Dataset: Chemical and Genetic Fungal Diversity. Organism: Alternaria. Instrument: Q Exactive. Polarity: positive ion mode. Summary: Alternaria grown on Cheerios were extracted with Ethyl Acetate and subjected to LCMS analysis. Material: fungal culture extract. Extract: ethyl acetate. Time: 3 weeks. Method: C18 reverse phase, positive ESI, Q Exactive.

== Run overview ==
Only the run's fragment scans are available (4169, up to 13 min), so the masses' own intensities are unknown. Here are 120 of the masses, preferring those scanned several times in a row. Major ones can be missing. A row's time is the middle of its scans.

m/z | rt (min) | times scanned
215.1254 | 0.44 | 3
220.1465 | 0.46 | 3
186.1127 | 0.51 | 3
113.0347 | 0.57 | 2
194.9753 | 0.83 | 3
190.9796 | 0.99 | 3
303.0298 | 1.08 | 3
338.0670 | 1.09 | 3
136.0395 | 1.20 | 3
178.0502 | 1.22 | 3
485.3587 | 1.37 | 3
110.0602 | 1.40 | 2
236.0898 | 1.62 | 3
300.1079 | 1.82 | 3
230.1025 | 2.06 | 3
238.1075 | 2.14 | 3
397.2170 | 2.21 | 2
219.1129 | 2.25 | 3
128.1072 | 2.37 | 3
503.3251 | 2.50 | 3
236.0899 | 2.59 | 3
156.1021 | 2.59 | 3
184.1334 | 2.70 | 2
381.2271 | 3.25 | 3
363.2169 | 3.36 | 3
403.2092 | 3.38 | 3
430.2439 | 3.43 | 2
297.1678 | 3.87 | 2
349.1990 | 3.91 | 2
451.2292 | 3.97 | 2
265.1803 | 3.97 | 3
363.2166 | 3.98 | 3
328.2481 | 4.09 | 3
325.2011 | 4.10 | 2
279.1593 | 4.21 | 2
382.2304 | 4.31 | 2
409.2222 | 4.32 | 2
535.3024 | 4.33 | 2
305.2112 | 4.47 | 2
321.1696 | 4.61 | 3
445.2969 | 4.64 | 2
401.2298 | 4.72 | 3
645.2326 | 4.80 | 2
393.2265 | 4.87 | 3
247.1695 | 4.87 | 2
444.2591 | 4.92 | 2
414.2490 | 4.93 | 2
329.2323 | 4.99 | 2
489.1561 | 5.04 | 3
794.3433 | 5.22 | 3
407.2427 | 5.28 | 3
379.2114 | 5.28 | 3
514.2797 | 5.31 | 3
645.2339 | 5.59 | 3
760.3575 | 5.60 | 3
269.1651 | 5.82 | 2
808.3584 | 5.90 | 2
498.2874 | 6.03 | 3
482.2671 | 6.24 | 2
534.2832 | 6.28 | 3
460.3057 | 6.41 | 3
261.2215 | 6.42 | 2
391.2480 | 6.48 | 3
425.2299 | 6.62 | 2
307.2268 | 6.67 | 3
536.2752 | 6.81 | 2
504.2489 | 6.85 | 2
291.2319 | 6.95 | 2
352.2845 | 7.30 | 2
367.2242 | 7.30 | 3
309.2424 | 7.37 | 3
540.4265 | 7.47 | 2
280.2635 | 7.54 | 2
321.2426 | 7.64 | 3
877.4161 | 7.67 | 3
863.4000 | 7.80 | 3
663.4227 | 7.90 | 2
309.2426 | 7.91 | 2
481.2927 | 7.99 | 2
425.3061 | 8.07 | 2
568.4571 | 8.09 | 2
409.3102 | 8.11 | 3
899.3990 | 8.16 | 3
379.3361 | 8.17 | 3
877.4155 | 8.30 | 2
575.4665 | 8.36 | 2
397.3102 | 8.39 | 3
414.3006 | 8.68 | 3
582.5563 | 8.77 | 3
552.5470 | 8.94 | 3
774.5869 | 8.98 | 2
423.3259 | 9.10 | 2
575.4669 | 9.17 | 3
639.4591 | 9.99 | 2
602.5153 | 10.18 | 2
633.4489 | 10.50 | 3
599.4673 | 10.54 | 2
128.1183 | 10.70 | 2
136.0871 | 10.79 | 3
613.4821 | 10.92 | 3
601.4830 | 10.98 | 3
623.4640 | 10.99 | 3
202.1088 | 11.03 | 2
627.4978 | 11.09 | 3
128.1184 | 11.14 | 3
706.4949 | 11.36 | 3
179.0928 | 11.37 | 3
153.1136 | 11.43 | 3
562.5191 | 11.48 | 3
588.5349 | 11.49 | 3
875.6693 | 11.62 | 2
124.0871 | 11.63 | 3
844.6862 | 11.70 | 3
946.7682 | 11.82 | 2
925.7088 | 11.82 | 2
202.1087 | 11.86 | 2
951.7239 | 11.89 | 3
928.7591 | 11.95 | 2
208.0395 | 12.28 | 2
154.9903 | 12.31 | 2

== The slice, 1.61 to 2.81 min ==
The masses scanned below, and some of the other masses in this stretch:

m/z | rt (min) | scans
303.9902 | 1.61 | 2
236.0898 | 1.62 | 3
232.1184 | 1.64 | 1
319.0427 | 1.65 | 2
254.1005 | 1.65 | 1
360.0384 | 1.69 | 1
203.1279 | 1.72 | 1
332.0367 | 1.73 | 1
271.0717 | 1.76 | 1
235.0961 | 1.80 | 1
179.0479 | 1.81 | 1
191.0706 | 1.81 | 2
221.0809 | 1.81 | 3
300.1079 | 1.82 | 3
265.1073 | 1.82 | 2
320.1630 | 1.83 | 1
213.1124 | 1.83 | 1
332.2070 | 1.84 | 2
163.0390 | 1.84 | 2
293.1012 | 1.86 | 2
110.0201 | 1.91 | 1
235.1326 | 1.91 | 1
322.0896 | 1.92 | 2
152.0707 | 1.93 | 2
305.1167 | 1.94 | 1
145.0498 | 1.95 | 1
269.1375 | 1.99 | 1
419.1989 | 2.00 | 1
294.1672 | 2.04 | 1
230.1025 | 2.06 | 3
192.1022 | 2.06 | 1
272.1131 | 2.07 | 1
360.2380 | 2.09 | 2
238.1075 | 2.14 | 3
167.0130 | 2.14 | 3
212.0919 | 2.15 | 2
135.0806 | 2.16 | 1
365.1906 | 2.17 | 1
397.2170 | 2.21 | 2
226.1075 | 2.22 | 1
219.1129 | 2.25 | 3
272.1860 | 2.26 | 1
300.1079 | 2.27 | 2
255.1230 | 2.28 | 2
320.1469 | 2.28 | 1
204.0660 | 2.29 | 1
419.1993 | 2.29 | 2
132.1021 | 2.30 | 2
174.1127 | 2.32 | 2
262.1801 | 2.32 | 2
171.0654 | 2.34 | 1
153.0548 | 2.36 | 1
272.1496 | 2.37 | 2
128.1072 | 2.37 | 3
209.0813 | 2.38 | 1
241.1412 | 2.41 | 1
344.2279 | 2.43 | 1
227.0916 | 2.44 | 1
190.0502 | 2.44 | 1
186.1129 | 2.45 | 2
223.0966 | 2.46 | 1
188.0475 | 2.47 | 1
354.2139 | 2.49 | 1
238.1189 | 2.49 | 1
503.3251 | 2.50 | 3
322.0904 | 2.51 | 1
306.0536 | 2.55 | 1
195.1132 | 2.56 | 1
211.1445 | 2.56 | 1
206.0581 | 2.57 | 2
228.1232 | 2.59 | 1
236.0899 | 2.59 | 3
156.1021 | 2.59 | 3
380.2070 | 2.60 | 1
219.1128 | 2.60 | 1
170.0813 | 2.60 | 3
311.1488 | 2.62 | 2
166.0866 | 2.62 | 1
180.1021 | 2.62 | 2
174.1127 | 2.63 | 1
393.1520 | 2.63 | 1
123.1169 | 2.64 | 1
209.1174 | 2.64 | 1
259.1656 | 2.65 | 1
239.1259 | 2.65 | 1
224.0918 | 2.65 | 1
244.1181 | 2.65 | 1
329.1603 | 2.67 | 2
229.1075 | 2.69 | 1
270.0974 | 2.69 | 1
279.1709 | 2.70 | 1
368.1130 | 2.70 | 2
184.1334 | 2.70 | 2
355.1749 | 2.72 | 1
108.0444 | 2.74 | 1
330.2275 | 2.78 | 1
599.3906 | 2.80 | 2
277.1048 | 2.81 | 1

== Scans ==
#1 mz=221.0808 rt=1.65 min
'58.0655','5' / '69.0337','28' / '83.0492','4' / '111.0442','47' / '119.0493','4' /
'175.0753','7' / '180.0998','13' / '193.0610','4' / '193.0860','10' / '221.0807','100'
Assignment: Composition C12H13O4+; not identified further.
Peak assignments: 221.0807 precursor; 193.0860 C11H13O3+ loss of CO; 175.0753 C11H11O2+ loss of CH2O2; 119.0493 C8H7O+; 111.0442 C6H7O2+; 83.0492 C5H7O+; 69.0337 C4H5O+

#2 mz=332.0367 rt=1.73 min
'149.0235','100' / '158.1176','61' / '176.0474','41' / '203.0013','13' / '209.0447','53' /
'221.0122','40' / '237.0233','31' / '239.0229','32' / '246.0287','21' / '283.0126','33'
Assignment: No confident match or formula.

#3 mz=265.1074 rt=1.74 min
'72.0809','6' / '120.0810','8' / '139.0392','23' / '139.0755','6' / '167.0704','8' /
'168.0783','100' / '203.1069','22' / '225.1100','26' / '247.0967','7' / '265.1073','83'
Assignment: Composition C14H17O5+; not identified further. Class: Pyrans.
Peak assignments: 265.1073 precursor; 247.0967 C14H15O4+ loss of H2O; 203.1069 C13H15O2+ loss of CH2O3; 168.0783 C9H12O3+•; 167.0704 C9H11O3+ loss of C5H6O2; 139.0755 C8H11O2+; 139.0392 C7H7O3+

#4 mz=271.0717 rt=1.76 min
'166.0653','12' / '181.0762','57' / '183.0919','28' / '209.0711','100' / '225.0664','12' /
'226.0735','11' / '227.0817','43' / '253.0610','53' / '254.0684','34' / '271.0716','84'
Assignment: Ion C14H11N2O4+, likely [M+H]+ of C14H10N2O4; structure open.
Ranked candidates for C14H10N2O4 [M+H]+: 5,10-dihydrophenazine-2,7-dicarboxylic acid, O=C(O)c1ccc2c(c1)Nc1ccc(C(=O)O)cc1N2 (18%); 5,5a-dihydrophenazine-1,6-dicarboxylic acid, O=C(O)C1=CC=CC2=Nc3c(cccc3C(=O)O)NC12 (12%); 10H-phenazine-1,5-dicarboxylic acid, O=C(O)c1cccc2c1Nc1ccccc1N2C(=O)O (6%); 1,10-phenanthroline-1,10-dicarboxylic acid, O=C(O)N1C=CC=c2ccc3c(c21)N(C(=O)O)C=CC=3 (3%); none of these (61%)
Peak assignments: 271.0716 precursor; 254.0684 C14H10N2O3+•; 253.0610 C14H9N2O3+ loss of H2O; 227.0817 C13H11N2O2+ loss of CO2; 226.0735 C13H10N2O2+•; 225.0664 C13H9N2O2+ loss of CH2O2; 209.0711 C13H9N2O+ loss of CH2O3; 183.0919 C12H11N2+ loss of C2O4; 181.0762 C12H9N2+ loss of C2H2O4; 166.0653 C12H8N+

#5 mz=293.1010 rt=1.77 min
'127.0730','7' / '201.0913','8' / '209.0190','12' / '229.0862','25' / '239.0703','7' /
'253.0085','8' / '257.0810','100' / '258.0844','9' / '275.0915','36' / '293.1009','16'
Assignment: Formula C15H16O6, ion [M+H]+. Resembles Altenuene (COc1cc(O)c2c(c1)C1=CC(O)C(O)CC1(C)OC2=O) but not peak for peak; possibly an isomer. Belongs to Organoheterocyclic compounds / Benzopyrans.
Peak assignments: 293.1009 precursor; 275.0915 C15H15O5+ loss of H2O; 257.0810 C15H13O4+ loss of 2 H2O; 239.0703 C15H11O3+ loss of 3 H2O; 229.0862 C14H13O3+ loss of CH2O2 + H2O; 201.0913 C13H13O2+ loss of C2H4O4

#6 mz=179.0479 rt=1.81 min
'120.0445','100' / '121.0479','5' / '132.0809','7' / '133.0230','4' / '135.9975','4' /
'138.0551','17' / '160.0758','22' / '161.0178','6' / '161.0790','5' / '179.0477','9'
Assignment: Low-mass fragments fit 132.0809 C9H10N+.

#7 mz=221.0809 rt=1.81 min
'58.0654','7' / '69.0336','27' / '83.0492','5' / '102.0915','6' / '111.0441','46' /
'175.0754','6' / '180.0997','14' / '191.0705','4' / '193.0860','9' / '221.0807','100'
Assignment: Composition C12H13O4+; not identified further.
Peak assignments: 221.0807 precursor; 193.0860 C11H13O3+ loss of CO; 191.0705 C11H11O3+ loss of CH2O; 175.0754 C11H11O2+ loss of CH2O2; 111.0441 C6H7O2+; 83.0492 C5H7O+; 69.0336 C4H5O+

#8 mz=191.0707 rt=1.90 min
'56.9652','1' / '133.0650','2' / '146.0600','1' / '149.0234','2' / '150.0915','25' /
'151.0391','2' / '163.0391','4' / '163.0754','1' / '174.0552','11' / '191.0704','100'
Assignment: Composition C11H11O3+; not identified further. Possibly formed in the source.

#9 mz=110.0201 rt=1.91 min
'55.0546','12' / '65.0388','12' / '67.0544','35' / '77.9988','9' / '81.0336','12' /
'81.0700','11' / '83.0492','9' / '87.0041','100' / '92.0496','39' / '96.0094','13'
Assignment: Low-mass fragments fit 65.0388 C5H5+.

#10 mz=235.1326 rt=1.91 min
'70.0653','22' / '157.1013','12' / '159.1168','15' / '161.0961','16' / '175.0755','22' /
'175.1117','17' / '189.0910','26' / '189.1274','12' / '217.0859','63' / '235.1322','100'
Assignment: Precursor loses CH2O2 to 189.1274, C2H6O to 189.0910, C2H4O2 to 175.1117. Low-mass fragments fit 159.1168 C12H15+, 157.1013 C12H13+, 70.0653 C4H8N+. Possible markers: 70.0653 (proline immonium).

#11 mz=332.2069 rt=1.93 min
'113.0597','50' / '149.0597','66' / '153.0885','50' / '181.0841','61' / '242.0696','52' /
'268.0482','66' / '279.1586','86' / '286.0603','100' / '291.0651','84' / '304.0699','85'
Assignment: Tentative composition C16H30NO6+. A better scan would help confirm this.

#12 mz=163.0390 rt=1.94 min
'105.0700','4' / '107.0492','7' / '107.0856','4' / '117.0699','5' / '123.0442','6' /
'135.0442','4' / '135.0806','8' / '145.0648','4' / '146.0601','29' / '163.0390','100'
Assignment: Tentative composition C9H7O3+.

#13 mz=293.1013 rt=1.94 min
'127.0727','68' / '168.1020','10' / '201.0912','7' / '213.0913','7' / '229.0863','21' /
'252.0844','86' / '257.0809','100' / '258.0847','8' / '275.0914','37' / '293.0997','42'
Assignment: Tentatively Altenuene, COc1cc(O)c2c(c1)C1=CC(O)C(O)CC1(C)OC2=O (C15H16O6, [M+H]+). A better scan would help confirm this.
Ranked candidates for C15H16O6 [M+H]+: Altenuene, COc1cc(O)c2c(c1)C1=CC(O)C(O)CC1(C)OC2=O (54%); none of these (46%)
Peak assignments: 293.0997 precursor; 275.0914 C15H15O5+ loss of H2O; 257.0809 C15H13O4+ loss of 2 H2O; 229.0863 C14H13O3+ loss of CH2O2 + H2O; 213.0913 C14H13O2+ loss of CH4O4; 201.0912 C13H13O2+ loss of C2H4O4

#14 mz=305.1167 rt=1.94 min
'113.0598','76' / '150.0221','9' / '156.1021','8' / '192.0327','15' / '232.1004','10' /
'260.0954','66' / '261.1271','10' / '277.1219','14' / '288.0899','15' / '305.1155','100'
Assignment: Ion C12H21N2O5S+, likely [M+H]+ of C12H20N2O5S; structure open.
Peak assignments: 305.1155 precursor; 288.0899 C12H18NO5S+ loss of NH3; 277.1219 C11H21N2O4S+ loss of CO; 261.1271 C11H21N2O3S+ loss of CO2; 260.0954 C11H18NO4S+ loss of CH3NO; 232.1004 C10H18NO3S+ loss of C2H3NO2; 192.0327 C6H10NO4S+; 156.1021 C8H14NO2+; 150.0221 C4H8NO3S+; 113.0598 C6H9O2+

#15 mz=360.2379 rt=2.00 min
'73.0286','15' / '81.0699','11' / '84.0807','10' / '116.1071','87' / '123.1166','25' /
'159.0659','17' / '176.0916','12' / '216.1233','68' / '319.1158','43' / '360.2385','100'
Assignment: Ion C18H34NO6+, likely [M+H]+ of C18H33NO6; structure open.
Peak assignments: 360.2385 precursor; 216.1233 C10H18NO4+; 176.0916 C7H14NO4+; 159.0659 C7H11O4+; 123.1166 C9H15+; 116.1071 C6H14NO+; 84.0807 C5H10N+; 81.0699 C6H9+; 73.0286 C3H5O2+

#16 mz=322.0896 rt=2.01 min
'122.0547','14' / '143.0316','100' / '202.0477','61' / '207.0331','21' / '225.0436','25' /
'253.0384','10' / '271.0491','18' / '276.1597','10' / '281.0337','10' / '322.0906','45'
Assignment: Ion C13H17NNaO7+, likely [M+Na]+ of C13H17NO7; structure open.
Ranked candidates for C13H17NO7 [M+Na]+: O=CC(Nc1ccc(C(=O)O)cc1)C(O)C(O)C(O)CO (in silico) (7%); N-(4-carboxyphenyl)hexopyranosylamine, O=C(O)c1ccc(NC2OC(CO)C(O)C(O)C2O)cc1 (3%); none of these (90%)
Peak assignments: 322.0906 precursor; 202.0477 C9H9NNaO3+; 143.0316 C4H8NaO4+

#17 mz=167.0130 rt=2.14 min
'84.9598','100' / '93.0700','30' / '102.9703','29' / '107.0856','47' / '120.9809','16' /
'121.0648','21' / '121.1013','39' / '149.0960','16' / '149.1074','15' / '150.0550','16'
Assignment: Probably not a sample metabolite as such: calcium adduct ion, CaC5H7N2O2+. A better scan would help confirm this.

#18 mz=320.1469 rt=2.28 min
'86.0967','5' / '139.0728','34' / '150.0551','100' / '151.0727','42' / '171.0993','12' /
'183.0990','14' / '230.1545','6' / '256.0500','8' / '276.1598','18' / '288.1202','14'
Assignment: Precursor loses CH4O to 288.1202. Formula candidates: C15H23NNaO5+, score 0.09.

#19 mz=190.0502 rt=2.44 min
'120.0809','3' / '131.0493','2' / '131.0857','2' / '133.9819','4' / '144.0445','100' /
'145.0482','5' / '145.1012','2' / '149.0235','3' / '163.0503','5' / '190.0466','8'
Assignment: Ion C10H8NO3+, likely [M+H]+ of C10H7NO3; structure open.
Ranked candidates for C10H7NO3 [M+H]+: Kynurenic acid, O=C(O)c1cc(=O)c2ccccc2[nH]1 (29%); 8-hydroxy-2-quinolinecarboxylic acid, O=C(O)c1ccc2cccc(O)c2n1 (5%); 3-Indoleglyoxylic acid, O=C(O)C(=O)c1c[nH]c2ccccc12 (4%); none of these (62%)
Peak assignments: 144.0445 C9H6NO+ loss of CH2O2

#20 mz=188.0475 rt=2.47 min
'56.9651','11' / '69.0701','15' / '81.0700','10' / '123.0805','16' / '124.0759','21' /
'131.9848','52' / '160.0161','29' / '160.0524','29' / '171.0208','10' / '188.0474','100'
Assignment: Precursor loses NH3 to 171.0208, CO to 160.0524, C2H4 to 160.0161, C4H8 to 131.9848. Low-mass fragments fit 124.0759 C7H10NO+, 123.0805 C8H11O+, 81.0700 C6H9+, 69.0701 C5H9+. Formula candidates: C8H11ClNO2+, score 0.14.

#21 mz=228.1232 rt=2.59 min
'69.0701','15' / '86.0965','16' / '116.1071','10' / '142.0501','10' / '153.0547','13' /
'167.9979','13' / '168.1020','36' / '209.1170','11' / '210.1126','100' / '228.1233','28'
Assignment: Ion C11H18NO4+, likely [M+H]+ of C11H17NO4; structure open.
Peak assignments: 228.1233 precursor; 210.1126 C11H16NO3+ loss of H2O; 168.1020 C9H14NO2+ loss of C2H4O2; 153.0547 C8H9O3+ loss of C3H9NO; 142.0501 C6H8NO3+ loss of C5H10O; 116.1071 C6H14NO+; 86.0965 C5H12N+; 69.0701 C5H9+

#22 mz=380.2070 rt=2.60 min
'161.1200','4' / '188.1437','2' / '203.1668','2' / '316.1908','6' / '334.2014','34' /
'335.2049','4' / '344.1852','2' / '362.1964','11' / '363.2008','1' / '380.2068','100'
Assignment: Ion C20H30NO6+, likely [M+H]+ of C20H29NO6; structure open.
Peak assignments: 380.2068 precursor; 362.1964 C20H28NO5+ loss of H2O; 344.1852 C20H26NO4+ loss of 2 H2O; 334.2014 C19H28NO4+ loss of CH2O2; 316.1908 C19H26NO3+ loss of CH2O2 + H2O; 188.1437 C13H18N+; 161.1200 C11H15N+•

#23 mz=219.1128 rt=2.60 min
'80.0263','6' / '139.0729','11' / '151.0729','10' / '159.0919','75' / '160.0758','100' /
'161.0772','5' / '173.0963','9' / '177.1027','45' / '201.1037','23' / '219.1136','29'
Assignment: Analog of C5:0 Serotonin (CCCCC(=O)NCCc1c[nH]c2ccc(O)cc12); mass difference -42.0470, -C3H6. That gives C12H14N2O2 ([M+H]+). Treat the relationship as a lead only.
Peak assignments: 219.1136 precursor; 177.1027 C10H13N2O+ loss of C2H2O; 160.0758 C10H10NO+ loss of C2H5NO; 159.0919 C10H11N2+ loss of C2H4O2

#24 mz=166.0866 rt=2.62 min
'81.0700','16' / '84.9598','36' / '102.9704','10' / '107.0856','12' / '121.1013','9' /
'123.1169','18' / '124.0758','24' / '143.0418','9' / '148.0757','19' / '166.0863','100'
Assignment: Composition C9H12NO2+; not identified further.
Peak assignments: 166.0863 precursor; 148.0757 C9H10NO+ loss of H2O; 124.0758 C7H10NO+ loss of C2H2O; 107.0856 C8H11+ loss of CHNO2; 81.0700 C6H9+ loss of C3H3NO2

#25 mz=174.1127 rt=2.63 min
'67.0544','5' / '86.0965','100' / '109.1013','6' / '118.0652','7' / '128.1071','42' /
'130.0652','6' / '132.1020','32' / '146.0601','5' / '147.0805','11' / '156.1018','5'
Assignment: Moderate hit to N-acetyl-l-leucine, CC(=O)NC(CC(C)C)C(=O)O; C8H15NO3 as [M+H]+. The formula is firmer than the structure. Ambiguous: N-Acetyl-D-allo-isoleucine (CCC(C)C(N=C(C)O)C(=O)O) fits too.
Peak assignments: 156.1018 C8H14NO2+ loss of H2O; 132.1020 C6H14NO2+ loss of C2H2O; 128.1071 C7H14NO+ loss of CH2O2; 86.0965 C5H12N+ loss of C3H4O3

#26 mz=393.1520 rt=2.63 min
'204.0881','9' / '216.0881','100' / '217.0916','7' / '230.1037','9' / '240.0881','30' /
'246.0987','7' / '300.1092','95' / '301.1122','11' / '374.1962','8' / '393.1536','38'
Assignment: Tentatively COC(=O)NC(C(=O)OC)C(O)Cc1c(C)nc2n(C)c3nc[nH]c3c(=O)n12 (C16H20N6O6, [M+H]+). Class: Carboxylic acids and derivatives.
Ranked candidates for C16H20N6O6 [M+H]+: COC(=O)NC(C(=O)OC)C(O)Cc1c(C)nc2n(C)c3nc[nH]c3c(=O)n12 (67%); COC(=O)NC(CC(O)c1c(C)nc2n(C)c3nc[nH]c3c(=O)n12)C(=O)OC (in silico) (3%); none of these (30%)
Peak assignments: 393.1536 precursor; 300.1092 C14H14N5O3+ loss of C2H7NO3; 246.0987 C11H12N5O2+; 240.0881 C12H10N5O+; 230.1037 C11H12N5O+; 216.0881 C10H10N5O+; 204.0881 C9H10N5O+

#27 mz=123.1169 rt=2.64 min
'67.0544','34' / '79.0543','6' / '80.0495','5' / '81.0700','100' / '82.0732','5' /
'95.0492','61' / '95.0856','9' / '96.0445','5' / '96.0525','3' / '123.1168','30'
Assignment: Composition C9H15+; not identified further.
Peak assignments: 123.1168 precursor; 95.0856 C7H11+ loss of C2H4; 81.0700 C6H9+ loss of C3H6; 79.0543 C6H7+ loss of C3H8; 67.0544 C5H7+ loss of C4H8

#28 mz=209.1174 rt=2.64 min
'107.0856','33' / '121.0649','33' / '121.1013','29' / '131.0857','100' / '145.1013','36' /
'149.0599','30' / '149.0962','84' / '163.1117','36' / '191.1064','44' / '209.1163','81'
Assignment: Tentatively 12-hydroxyjasmonic acid, O=C(O)CC1CCC(=O)C1CC=CCCO or a related isomer (C12H18O4, [M+H-H2O]+).
Ranked candidates for C12H18O4 [M+H-H2O]+: 12-hydroxyjasmonic acid, O=C(O)CC1CCC(=O)C1CC=CCCO (22%); 4'-hydroxyjasmonic acid, CC(O)C=CCC1C(=O)CCC1CC(=O)O (6%); none of these (72%)
Peak assignments: 209.1163 precursor; 191.1064 C12H15O2+ loss of H2O; 163.1117 C11H15O+ loss of CH2O2; 149.0962 C10H13O+ loss of C2H4O2; 149.0599 C9H9O2+ loss of C3H8O; 145.1013 C11H13+ loss of CH2O2 + H2O; 131.0857 C10H11+ loss of C2H6O3; 121.0649 C8H9O+ loss of C4H8O2; 107.0856 C8H11+

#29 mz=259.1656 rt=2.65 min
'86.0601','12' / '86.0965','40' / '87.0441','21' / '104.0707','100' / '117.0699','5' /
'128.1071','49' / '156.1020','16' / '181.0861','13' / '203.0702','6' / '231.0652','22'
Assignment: Ion C12H23N2O4+, likely [M+H]+ of C12H22N2O4; structure open. Class: Carboxylic acids and derivatives.
Peak assignments: 181.0861 C10H13O3+; 156.1020 C8H14NO2+; 128.1071 C7H14NO+; 117.0699 C9H9+; 104.0707 C4H10NO2+; 87.0441 C4H7O2+; 86.0965 C5H12N+; 86.0601 C4H8NO+

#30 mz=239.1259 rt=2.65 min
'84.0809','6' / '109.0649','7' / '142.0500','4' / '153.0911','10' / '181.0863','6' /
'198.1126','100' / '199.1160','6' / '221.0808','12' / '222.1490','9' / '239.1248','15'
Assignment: Composition C11H20NaO4+; not identified further. Another ion of the same compound would help confirm this. Some main peaks are unassigned, so the spectrum may be mixed.

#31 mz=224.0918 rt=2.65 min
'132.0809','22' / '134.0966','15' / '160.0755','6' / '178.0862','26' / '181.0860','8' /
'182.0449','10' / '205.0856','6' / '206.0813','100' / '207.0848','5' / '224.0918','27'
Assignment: Ion C11H14NO4+, likely [M+H]+ of C11H13NO4; structure open.
Peak assignments: 224.0918 precursor; 206.0813 C11H12NO3+ loss of H2O; 182.0449 C8H8NO4+ loss of C3H6; 181.0860 C10H13O3+ loss of HNCO; 178.0862 C10H12NO2+ loss of CH2O2; 160.0755 C10H10NO+ loss of CH2O2 + H2O; 134.0966 C9H12N+ loss of C2H2O4; 132.0809 C9H10N+ loss of C2H4O4

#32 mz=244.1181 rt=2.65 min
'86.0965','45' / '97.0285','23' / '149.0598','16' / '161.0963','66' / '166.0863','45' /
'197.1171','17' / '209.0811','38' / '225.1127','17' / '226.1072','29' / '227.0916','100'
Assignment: Composition C11H18NO5+; not identified further.
Peak assignments: 227.0916 C11H15O5+ loss of NH3; 226.1072 C11H16NO4+ loss of H2O; 209.0811 C11H13O4+ loss of H2O + NH3; 166.0863 C9H12NO2+ loss of C2H6O3; 149.0598 C9H9O2+; 97.0285 C5H5O2+

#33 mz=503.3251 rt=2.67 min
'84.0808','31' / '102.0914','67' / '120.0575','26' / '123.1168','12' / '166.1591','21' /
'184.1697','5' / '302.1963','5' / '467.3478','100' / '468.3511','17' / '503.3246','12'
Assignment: Precursor loses HCl to 467.3478. Low-mass fragments fit 166.1591 C11H20N+, 123.1168 C9H15+, 102.0914 C5H12NO+, 84.0808 C5H10N+. Possible markers: 84.0808 (lysine or pipecolate immonium).

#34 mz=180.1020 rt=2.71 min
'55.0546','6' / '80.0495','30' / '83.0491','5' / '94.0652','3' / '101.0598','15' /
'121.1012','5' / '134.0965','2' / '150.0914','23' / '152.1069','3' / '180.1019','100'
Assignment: Composition C10H14NO2+; not identified further.
Peak assignments: 180.1019 precursor; 152.1069 C9H14NO+ loss of CO; 150.0914 C9H12NO+ loss of CH2O; 134.0965 C9H12N+ loss of CH2O2; 101.0598 C5H9O2+ loss of C5H5N; 94.0652 C6H8N+ loss of C4H6O2; 83.0491 C5H7O+ loss of C5H7NO; 80.0495 C5H6N+; 55.0546 C4H7+

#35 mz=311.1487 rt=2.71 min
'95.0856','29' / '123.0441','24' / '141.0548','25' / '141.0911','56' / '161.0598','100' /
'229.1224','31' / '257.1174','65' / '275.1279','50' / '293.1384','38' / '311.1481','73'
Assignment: Composition C16H23O6+; not identified further.
Peak assignments: 311.1481 precursor; 293.1384 C16H21O5+ loss of H2O; 275.1279 C16H19O4+ loss of 2 H2O; 257.1174 C16H17O3+ loss of 3 H2O; 229.1224 C15H17O2+; 161.0598 C10H9O2+; 141.0911 C8H13O2+; 141.0548 C7H9O3+; 123.0441 C7H7O2+; 95.0856 C7H11+

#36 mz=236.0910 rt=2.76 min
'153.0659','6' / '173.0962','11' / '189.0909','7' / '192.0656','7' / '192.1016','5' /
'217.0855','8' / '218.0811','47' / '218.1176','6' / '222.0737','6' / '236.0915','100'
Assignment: Composition C12H14NO4+; not identified further.
Peak assignments: 236.0915 precursor; 218.0811 C12H12NO3+ loss of H2O; 192.1016 C11H14NO2+ loss of CO2; 192.0656 C10H10NO3+ loss of C2H4O

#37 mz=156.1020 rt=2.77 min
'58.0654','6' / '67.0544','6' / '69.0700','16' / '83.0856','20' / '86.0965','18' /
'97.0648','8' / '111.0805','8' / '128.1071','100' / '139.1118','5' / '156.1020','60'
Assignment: Comes out with scan 25, and together they fit one molecule, C8H15NO3, as [M+H]+ there and [M+H-H2O]+ here. That would make the ion C8H14NO2+.
Ranked candidates for C8H13NO2 [M+H]+: Bemegride, CCC1(C)CC(=O)NC(=O)C1 (9%); 3-hydroxy-2-(2-methylpropyl)-1,2-dihydropyrrol-5-one, CC(C)CC1NC(=O)C=C1O (9%); 3-butan-2-ylpyrrolidine-2,5-dione, CCC(C)C1CC(=O)NC1=O (9%); none of these (73%)
Peak assignments: 156.1020 precursor; 128.1071 C7H14NO+ loss of CO; 111.0805 C7H11O+ loss of CH3NO; 97.0648 C6H9O+ loss of C2H5NO; 86.0965 C5H12N+ loss of C3H2O2; 83.0856 C6H11+ loss of C2H3NO2; 69.0700 C5H9+ loss of C3H5NO2; 67.0544 C5H7+ loss of C3H7NO2; 58.0654 C3H8N+ loss of C5H6O2

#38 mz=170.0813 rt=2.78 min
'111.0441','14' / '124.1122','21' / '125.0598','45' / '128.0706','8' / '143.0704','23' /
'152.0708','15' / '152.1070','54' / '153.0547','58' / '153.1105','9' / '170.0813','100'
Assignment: Composition C8H12NO3+; not identified further.
Peak assignments: 170.0813 precursor; 153.0547 C8H9O3+ loss of NH3; 152.0708 C8H10NO2+ loss of H2O; 143.0704 C7H11O3+ loss of HCN; 128.0706 C6H10NO2+ loss of C2H2O; 125.0598 C7H9O2+ loss of CH3NO; 111.0441 C6H7O2+ loss of C2H5NO

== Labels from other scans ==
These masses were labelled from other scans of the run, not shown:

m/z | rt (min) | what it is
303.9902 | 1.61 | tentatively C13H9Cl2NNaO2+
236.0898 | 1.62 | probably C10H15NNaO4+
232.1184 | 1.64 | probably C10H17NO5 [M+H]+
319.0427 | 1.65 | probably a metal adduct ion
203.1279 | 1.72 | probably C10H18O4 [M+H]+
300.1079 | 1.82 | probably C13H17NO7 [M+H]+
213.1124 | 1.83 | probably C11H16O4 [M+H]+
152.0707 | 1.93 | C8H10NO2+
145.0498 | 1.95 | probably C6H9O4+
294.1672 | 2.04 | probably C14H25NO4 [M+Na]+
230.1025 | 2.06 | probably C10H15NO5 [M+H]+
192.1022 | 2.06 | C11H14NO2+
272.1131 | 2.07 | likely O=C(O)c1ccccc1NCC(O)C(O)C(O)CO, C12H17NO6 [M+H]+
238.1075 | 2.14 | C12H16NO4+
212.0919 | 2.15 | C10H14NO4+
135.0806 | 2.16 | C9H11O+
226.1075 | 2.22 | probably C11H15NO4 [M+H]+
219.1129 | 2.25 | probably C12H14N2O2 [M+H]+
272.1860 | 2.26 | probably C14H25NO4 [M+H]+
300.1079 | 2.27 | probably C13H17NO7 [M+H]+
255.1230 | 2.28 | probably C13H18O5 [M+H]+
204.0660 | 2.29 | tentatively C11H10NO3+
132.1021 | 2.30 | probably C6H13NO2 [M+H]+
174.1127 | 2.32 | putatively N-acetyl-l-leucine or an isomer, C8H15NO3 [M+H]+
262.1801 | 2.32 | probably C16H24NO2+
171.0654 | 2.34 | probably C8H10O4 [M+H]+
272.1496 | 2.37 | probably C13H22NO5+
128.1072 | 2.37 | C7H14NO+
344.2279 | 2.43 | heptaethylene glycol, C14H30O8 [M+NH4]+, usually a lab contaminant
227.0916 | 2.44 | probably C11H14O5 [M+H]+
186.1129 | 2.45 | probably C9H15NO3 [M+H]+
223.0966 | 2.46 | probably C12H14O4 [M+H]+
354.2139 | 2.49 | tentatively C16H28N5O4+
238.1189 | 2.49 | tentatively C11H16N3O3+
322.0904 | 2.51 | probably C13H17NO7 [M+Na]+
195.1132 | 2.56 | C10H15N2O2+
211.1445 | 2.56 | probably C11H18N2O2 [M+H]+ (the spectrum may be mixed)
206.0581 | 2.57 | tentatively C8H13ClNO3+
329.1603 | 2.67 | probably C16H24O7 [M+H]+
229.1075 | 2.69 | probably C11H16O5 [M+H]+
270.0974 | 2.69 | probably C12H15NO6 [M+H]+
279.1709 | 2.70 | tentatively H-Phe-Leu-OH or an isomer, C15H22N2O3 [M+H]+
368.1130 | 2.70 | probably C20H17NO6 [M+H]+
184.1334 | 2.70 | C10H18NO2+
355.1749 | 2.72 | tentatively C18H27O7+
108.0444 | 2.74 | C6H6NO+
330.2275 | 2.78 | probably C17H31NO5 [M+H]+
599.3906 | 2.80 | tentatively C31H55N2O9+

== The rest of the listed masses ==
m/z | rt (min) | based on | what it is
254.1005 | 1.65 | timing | probably [M+Na]+ of the molecule that gives 232.1184 (C10H17NO5)
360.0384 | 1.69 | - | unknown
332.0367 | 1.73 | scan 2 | unknown
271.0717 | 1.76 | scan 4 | probably C14H10N2O4 [M+H]+
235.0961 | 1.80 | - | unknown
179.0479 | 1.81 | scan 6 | unknown
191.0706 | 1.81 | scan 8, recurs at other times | probably C11H11O3+ (perhaps background, or a peak's tail)
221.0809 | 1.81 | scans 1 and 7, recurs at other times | C12H13O4+ (perhaps background, or a peak's tail)
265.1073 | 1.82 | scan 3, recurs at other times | C14H17O5+ (perhaps background, or a peak's tail)
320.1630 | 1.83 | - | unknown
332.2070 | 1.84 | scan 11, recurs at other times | tentatively C16H30NO6+ (perhaps background, or a peak's tail)
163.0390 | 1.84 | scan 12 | tentatively C9H7O3+
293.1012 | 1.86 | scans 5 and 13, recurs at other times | tentatively Altenuene or an isomer, C15H16O6 [M+H]+ (perhaps background, or a peak's tail)
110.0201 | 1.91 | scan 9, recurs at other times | unknown (perhaps background, or a peak's tail)
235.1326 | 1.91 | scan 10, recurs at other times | unknown (perhaps background, or a peak's tail)
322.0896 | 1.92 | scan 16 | probably C13H17NO7 [M+Na]+
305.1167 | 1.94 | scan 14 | probably C12H20N2O5S [M+H]+
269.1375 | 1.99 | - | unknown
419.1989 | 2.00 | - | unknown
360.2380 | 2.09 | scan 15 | probably C18H33NO6 [M+H]+
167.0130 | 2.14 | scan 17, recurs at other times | probably a calcium adduct ion (perhaps background, or a peak's tail)
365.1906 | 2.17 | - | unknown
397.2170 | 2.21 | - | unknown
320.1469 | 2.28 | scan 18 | unknown
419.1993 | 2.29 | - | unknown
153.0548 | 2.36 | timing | probably [M+H-H2O]+ of the molecule that gives 171.0654 (C8H10O4)
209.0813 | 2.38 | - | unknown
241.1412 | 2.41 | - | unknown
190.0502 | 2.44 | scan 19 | probably C10H7NO3 [M+H]+
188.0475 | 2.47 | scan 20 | unknown
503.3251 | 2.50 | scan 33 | unknown
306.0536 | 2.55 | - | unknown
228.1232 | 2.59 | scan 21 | probably C11H17NO4 [M+H]+
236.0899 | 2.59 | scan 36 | C12H14NO4+
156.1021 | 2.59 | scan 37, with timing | probably [M+H-H2O]+ of the molecule that gives 174.1127 (tentatively N-acetyl-l-leucine or an isomer)
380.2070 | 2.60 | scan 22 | probably C20H29NO6 [M+H]+
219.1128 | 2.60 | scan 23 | probably C12H14N2O2 [M+H]+
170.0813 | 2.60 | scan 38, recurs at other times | C8H12NO3+ (perhaps background, or a peak's tail)
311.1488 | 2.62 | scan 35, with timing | probably [M+H-H2O]+ of the molecule that gives 329.1603 (C16H24O7)
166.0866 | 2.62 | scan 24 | C9H12NO2+
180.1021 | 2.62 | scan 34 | C10H14NO2+
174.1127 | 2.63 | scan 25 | tentatively N-acetyl-l-leucine or an isomer, C8H15NO3 [M+H]+
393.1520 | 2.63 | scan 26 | tentatively COC(=O)NC(C(=O)OC)C(O)Cc1c(C)nc2n(C)c3nc[nH]c3c(=O)n12, C16H20N6O6 [M+H]+
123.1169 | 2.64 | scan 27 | C9H15+
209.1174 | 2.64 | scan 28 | tentatively 12-hydroxyjasmonic acid or an isomer, C12H18O4 [M+H-H2O]+
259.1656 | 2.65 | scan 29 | probably C12H22N2O4 [M+H]+
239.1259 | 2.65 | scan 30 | probably C11H20NaO4+ (the spectrum may be mixed)
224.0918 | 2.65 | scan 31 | probably C11H13NO4 [M+H]+
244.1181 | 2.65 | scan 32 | C11H18NO5+
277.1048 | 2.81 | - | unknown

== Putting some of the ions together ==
- At 1.64 min, 2 masses probably come from one molecule, C10H17NO5: 232.1184 [M+H]+ and 254.1005 [M+Na]+.
- At 2.34 min, 2 masses probably come from one molecule, C8H10O4: 171.0654 [M+H]+ and 153.0548 [M+H-H2O]+.
- At 2.63 min, 2 masses probably come from one molecule, tentatively N-acetyl-l-leucine or an isomer (C8H15NO3): 174.1127 [M+H]+ and 156.1021 [M+H-H2O]+.
- At 2.67 min, 2 masses probably come from one molecule, C16H24O7: 329.1603 [M+H]+ and 311.1488 [M+H-H2O]+.